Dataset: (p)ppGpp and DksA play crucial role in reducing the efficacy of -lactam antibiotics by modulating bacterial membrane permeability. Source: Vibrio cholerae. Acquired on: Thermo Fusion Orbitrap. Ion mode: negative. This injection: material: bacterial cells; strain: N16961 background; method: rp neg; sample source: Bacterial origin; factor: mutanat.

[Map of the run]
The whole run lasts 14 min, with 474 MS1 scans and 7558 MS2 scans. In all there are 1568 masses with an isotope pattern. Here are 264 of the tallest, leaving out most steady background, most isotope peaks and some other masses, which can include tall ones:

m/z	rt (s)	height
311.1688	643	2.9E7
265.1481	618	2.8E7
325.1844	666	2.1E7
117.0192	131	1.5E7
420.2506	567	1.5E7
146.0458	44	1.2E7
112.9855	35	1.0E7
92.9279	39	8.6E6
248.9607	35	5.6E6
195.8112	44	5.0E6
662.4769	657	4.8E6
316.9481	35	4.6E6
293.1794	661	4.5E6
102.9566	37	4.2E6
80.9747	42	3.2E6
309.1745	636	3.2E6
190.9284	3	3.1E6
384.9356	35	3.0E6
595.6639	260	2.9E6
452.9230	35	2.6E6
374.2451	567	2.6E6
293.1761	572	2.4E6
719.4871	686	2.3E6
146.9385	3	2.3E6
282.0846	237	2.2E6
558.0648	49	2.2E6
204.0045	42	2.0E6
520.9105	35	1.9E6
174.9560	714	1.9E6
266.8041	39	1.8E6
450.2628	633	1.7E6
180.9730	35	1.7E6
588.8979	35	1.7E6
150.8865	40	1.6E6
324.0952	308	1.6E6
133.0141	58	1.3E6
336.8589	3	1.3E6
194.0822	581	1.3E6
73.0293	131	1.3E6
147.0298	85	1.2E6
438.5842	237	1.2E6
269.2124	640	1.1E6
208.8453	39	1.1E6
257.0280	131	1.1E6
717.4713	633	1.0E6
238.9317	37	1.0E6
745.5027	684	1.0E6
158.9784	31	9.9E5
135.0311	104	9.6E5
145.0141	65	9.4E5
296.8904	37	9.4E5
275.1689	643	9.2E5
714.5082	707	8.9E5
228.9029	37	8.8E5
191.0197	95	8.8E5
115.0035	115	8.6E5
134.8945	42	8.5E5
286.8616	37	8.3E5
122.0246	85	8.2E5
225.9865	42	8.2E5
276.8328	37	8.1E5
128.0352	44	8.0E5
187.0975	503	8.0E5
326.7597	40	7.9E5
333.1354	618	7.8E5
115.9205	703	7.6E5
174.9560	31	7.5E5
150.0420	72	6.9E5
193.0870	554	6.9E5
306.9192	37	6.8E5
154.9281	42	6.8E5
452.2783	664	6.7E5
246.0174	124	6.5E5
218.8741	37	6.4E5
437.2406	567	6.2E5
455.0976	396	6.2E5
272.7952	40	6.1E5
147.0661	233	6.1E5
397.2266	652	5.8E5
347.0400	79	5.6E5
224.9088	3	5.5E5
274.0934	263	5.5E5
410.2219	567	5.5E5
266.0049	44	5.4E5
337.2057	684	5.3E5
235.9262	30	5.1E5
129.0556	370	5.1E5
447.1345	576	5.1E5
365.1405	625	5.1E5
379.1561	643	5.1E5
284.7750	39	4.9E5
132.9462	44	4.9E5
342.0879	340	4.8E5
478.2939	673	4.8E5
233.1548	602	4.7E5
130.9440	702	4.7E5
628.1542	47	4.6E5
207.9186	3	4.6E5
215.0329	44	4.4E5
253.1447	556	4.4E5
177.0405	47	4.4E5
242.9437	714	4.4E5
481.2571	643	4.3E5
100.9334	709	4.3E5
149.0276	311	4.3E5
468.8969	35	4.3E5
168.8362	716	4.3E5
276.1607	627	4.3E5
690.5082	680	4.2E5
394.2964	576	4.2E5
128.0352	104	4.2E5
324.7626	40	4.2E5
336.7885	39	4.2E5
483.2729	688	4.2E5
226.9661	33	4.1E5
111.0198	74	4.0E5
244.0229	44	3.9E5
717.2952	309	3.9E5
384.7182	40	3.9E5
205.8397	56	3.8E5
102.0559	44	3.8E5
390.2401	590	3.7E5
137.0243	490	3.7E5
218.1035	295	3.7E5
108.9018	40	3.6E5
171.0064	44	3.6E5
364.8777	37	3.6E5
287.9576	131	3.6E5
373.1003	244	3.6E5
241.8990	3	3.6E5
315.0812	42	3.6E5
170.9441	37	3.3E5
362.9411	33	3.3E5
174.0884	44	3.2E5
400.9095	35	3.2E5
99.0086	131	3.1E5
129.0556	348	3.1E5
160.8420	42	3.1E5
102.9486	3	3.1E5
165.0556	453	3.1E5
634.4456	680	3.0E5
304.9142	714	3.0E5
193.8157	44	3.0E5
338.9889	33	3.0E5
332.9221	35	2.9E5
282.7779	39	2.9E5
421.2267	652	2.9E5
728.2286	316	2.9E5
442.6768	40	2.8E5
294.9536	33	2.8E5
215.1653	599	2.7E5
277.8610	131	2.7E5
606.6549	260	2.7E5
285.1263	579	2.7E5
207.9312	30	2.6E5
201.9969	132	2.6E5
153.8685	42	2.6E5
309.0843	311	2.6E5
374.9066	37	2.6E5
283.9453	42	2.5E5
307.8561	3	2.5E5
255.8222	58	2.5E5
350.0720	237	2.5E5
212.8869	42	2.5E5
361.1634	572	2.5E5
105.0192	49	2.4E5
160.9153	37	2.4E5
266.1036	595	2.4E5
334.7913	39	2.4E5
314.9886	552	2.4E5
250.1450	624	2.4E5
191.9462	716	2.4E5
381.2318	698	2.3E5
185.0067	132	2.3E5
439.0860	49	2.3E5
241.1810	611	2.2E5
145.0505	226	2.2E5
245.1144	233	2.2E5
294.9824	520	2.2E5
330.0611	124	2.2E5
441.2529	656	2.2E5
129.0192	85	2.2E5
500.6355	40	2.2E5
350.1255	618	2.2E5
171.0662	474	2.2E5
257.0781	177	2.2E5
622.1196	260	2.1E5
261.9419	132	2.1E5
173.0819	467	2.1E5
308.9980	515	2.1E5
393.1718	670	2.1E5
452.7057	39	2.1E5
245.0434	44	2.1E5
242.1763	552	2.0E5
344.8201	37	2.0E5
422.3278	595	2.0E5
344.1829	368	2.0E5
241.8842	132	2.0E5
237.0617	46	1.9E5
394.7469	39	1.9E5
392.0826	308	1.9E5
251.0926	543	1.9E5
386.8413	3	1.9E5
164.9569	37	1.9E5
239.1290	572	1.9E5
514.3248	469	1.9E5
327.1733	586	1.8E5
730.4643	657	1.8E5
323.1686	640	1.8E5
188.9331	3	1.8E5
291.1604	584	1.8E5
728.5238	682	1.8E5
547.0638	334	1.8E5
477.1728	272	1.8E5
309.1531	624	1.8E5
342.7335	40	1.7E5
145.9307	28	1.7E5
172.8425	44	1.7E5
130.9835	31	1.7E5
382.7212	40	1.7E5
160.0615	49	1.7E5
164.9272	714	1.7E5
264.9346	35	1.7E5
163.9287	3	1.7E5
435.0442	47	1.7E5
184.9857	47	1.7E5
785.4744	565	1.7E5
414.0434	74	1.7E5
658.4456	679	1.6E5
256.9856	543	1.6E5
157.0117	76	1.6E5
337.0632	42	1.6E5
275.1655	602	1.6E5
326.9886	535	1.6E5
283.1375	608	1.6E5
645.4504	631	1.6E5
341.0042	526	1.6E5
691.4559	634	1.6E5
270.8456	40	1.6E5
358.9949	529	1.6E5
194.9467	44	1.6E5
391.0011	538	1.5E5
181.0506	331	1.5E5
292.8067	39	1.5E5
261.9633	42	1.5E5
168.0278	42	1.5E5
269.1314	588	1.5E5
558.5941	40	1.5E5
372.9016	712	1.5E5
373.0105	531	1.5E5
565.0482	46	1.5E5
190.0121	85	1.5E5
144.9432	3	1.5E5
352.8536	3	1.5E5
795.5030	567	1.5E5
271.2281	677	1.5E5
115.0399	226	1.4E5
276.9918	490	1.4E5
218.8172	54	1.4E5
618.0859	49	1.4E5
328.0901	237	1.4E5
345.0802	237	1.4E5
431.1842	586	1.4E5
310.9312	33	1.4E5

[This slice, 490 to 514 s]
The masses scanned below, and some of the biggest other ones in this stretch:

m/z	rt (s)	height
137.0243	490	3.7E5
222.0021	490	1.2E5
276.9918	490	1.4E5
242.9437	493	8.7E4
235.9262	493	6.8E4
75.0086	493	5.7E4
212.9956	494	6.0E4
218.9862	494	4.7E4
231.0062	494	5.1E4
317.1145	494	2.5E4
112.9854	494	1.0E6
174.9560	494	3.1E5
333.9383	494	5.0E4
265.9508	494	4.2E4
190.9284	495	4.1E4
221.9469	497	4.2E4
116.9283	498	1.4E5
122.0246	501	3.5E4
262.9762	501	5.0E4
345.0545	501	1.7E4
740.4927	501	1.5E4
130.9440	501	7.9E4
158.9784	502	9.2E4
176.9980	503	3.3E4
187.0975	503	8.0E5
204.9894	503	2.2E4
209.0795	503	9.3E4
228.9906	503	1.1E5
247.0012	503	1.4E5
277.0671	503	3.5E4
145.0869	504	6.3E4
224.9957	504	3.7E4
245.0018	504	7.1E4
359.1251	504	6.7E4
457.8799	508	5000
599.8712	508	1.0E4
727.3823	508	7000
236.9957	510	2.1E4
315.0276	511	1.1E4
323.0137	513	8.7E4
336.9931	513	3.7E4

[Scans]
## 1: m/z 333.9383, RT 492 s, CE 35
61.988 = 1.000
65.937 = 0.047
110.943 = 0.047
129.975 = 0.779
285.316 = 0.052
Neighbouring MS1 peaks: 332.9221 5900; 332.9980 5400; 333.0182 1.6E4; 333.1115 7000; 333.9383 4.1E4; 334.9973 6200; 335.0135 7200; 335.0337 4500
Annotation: Reads as salt cluster ion (C4NO7F6Na2-). A better scan would help confirm this. Estimated probability 0.95.

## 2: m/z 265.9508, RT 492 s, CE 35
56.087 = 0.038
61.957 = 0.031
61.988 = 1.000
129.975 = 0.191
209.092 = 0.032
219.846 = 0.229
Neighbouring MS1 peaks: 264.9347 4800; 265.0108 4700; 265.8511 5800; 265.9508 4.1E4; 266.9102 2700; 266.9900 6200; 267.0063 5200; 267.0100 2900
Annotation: Reads as salt cluster ion (C3H3NO9Na3-). Estimated probability 0.97.

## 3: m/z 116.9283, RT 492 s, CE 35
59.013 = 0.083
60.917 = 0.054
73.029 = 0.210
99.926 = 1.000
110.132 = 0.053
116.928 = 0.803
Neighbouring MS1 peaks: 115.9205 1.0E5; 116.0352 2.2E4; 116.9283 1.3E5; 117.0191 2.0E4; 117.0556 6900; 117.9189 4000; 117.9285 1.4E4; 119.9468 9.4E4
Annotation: Likely inorganic or metal-containing ion. A better scan would help confirm this. Estimated probability 0.78.

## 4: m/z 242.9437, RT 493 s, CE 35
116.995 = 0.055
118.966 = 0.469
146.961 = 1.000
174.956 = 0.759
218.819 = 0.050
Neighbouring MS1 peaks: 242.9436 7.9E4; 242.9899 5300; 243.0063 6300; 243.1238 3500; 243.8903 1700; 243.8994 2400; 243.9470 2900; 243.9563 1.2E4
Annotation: Likely inorganic or metal-containing ion. A better scan would help confirm this. Estimated probability 0.78.

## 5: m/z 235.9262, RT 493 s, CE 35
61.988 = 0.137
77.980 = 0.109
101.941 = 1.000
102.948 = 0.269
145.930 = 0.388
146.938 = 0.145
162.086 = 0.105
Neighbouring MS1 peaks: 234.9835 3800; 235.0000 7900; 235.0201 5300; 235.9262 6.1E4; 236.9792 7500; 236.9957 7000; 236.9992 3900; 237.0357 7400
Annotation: Likely inorganic or metal-containing ion. Estimated probability 0.80.

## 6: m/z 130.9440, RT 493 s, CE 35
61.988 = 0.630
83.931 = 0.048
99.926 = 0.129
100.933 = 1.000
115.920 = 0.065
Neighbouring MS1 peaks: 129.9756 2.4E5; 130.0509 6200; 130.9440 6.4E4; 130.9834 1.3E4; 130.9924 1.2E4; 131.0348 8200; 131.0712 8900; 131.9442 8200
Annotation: Likely inorganic or metal-containing ion. Estimated probability 0.80.

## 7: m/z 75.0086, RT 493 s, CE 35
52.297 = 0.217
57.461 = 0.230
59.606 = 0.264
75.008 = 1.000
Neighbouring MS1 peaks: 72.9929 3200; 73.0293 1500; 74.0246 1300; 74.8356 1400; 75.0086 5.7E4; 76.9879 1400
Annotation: Ion formula probably C2H3O3-. A better scan would help confirm this.

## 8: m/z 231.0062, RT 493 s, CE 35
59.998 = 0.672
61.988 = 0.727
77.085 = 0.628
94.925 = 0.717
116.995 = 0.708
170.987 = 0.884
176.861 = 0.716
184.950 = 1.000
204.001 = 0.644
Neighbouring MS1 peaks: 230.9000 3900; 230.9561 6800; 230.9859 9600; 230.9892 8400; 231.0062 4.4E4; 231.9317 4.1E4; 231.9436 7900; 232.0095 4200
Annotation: Likely inorganic or metal-containing ion. A better scan would help confirm this. Estimated probability 0.78.

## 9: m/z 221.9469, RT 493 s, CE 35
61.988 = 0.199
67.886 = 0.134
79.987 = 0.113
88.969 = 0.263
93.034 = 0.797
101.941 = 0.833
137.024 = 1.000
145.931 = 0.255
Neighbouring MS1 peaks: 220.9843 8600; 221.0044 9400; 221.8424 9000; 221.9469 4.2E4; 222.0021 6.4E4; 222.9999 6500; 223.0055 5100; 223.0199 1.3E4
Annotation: Likely metal adduct ion. Estimated probability 0.56. The spectrum may be mixed.

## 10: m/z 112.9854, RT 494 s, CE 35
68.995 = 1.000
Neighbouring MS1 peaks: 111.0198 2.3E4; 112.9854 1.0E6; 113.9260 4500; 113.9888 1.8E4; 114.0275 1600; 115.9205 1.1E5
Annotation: [M-H]- of C2HF3O2, probably Trifluoroacetic acid, O=C(O)C(F)(F)F. Estimated probability 0.81. Likely class: Carboxylic acids and derivatives.
Peaks:
  m/z 68.995 CF3- (loss of CO2)
Possible structures for C2HF3O2 [M-H]- (probability):
  0.81 Trifluoroacetic acid, O=C(O)C(F)(F)F
  0.19 not listed

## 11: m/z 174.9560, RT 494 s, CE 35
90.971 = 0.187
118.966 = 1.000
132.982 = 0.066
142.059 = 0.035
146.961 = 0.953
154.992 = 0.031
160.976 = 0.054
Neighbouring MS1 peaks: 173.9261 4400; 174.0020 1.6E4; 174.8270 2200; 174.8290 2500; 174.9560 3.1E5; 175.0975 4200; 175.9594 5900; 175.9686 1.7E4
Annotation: Reads as calcium adduct ion (CaC3H3O6-). Estimated probability 0.89.

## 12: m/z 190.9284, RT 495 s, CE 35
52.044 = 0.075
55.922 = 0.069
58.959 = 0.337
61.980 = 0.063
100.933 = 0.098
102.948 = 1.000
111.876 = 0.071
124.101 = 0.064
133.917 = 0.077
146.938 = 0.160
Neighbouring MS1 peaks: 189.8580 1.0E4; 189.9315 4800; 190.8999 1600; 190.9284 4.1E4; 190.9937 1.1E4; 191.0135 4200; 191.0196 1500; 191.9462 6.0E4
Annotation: Likely inorganic or metal-containing ion. Estimated probability 0.80.

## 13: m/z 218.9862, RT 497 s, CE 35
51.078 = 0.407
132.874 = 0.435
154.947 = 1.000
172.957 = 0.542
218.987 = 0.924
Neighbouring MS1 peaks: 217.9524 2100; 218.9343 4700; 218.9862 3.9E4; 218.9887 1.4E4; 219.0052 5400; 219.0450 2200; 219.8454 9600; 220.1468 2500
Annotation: Likely inorganic or metal-containing ion. Estimated probability 0.65.

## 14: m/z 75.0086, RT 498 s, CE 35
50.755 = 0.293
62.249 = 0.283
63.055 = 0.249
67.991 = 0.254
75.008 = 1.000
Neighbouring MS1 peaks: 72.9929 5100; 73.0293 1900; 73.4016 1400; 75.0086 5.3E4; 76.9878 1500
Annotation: Ion formula probably C2H3O3-. A better scan would help confirm this. Much of the strong signal is not assigned to this ion.

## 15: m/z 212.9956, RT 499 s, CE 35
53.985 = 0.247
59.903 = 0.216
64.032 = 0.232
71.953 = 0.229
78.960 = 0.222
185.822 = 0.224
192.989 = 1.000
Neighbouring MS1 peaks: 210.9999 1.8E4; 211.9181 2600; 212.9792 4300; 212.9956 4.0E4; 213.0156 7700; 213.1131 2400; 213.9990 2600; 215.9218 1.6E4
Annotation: Likely inorganic or metal-containing ion. Estimated probability 0.65.

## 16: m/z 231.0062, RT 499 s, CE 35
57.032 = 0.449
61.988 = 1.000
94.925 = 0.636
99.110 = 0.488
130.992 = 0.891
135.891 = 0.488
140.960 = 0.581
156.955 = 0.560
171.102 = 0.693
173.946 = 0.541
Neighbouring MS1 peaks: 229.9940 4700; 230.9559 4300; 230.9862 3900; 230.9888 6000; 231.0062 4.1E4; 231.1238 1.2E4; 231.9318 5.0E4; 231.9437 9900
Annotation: Likely inorganic or metal-containing ion. A better scan would help confirm this. Estimated probability 0.78.

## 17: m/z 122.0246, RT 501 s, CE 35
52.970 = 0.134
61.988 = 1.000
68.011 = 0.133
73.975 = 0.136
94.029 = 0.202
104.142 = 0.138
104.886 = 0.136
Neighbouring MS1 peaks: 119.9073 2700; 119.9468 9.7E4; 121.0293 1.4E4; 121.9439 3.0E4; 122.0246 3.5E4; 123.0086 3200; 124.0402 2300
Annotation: Ion formula probably C6H4NO2-. A better scan would help confirm this. Much of the strong signal is not assigned to this ion.

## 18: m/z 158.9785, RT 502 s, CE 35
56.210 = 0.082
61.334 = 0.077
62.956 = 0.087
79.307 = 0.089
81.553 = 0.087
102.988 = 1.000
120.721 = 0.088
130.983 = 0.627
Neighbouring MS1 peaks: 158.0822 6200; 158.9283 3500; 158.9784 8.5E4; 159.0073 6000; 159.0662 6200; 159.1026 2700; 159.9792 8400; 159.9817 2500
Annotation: Reads as magnesium adduct ion (MgC3H3O6-). A better scan would help confirm this. Estimated probability 0.84.

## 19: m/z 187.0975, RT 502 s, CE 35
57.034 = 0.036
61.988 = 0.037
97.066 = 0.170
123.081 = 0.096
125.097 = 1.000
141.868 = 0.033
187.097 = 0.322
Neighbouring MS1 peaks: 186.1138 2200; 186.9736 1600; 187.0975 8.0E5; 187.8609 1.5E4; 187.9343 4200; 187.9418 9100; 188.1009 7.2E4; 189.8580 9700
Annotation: C9H15O4-; most likely C9H16O4 as [M-H]-. No structure assigned. Estimated probability 0.88.
Peaks:
  m/z 187.097 precursor
  m/z 125.097 C8H13O- (loss of CH2O3)
  m/z 123.081 C8H11O- (loss of CH2O2 + H2O)
  m/z 97.066 C6H9O- (loss of C3H6O3)
Possible structures for C9H16O4 [M-H]- (probability):
  0.29 Azelaic acid, O=C(O)CCCCCCCC(=O)O
  0.71 not listed

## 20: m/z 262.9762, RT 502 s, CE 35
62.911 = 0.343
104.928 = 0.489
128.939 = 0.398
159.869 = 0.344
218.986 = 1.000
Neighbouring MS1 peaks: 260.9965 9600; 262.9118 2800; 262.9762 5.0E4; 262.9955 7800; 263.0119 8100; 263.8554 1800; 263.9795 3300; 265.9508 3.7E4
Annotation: Likely inorganic or metal-containing ion. Estimated probability 0.65.

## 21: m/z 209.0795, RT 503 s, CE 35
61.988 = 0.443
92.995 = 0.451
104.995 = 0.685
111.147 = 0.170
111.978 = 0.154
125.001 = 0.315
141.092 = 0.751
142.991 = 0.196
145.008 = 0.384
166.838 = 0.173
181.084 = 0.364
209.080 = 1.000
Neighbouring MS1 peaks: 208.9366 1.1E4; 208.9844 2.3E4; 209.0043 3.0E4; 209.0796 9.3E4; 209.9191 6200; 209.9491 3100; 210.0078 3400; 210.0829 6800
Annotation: Elutes with scan 19, and together they fit one molecule, C9H16O4, as [M-H]- there and [M+Na-2H]- here. So this ion is probably C9H14NaO4-.
Peaks:
  m/z 209.080 precursor
  m/z 181.084 C8H14NaO3- (loss of CO)
  m/z 141.092 C8H13O2- (loss of CHNaO2)
  m/z 104.995 C4H2NaO2-
  m/z 92.995 C3H2NaO2-

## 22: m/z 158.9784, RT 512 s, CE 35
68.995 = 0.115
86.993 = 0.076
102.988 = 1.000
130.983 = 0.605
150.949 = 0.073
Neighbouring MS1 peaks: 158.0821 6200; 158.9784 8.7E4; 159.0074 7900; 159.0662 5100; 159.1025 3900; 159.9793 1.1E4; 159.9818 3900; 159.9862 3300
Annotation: Reads as magnesium adduct ion (MgC3H3O6-). Estimated probability 0.86.

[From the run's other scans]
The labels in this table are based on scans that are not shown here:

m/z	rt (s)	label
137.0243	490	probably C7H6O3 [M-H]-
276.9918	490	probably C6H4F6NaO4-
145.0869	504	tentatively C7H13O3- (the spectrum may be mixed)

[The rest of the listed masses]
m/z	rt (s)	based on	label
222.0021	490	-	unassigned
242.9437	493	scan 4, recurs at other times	probably an inorganic or metal-containing ion (perhaps background, or a peak's tail)
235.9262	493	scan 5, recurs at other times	probably an inorganic or metal-containing ion (perhaps background, or a peak's tail)
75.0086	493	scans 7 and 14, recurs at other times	tentatively C2H3O3- (perhaps background, or a peak's tail)
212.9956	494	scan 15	probably an inorganic or metal-containing ion
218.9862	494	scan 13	probably an inorganic or metal-containing ion
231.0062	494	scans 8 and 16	probably an inorganic or metal-containing ion
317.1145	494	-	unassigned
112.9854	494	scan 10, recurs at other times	likely Trifluoroacetic acid, C2HF3O2 [M-H]-, usually a lab contaminant (perhaps background, or a peak's tail)
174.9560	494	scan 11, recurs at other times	probably a calcium adduct ion (perhaps background, or a peak's tail)
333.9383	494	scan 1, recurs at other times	probably a salt cluster ion (perhaps background, or a peak's tail)
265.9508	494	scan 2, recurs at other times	probably a salt cluster ion (perhaps background, or a peak's tail)
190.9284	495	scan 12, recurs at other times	probably an inorganic or metal-containing ion (perhaps background, or a peak's tail)
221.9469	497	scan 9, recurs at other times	probably a metal adduct ion (perhaps background, or a peak's tail)
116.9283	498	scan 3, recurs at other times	probably an inorganic or metal-containing ion (perhaps background, or a peak's tail)
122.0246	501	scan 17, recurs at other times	tentatively C6H4NO2- (the spectrum may be mixed) (perhaps background, or a peak's tail)
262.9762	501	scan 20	probably an inorganic or metal-containing ion
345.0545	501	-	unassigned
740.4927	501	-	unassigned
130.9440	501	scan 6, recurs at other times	probably an inorganic or metal-containing ion (perhaps background, or a peak's tail)
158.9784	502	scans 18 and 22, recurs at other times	probably a magnesium adduct ion (perhaps background, or a peak's tail)
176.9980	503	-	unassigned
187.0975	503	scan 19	probably C9H16O4 [M-H]-
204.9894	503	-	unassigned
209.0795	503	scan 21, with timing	probably [M+Na-2H]- of the molecule that gives 187.0975 (C9H16O4)
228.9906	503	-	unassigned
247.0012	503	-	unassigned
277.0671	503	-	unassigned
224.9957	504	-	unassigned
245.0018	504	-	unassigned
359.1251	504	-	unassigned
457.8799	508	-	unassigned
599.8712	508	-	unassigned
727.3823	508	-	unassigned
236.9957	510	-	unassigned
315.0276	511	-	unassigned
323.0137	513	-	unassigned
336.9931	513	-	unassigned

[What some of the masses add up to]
- At 503 s, 2 masses probably come from one molecule, C9H16O4: 187.0975 [M-H]- and 209.0795 [M+Na-2H]-.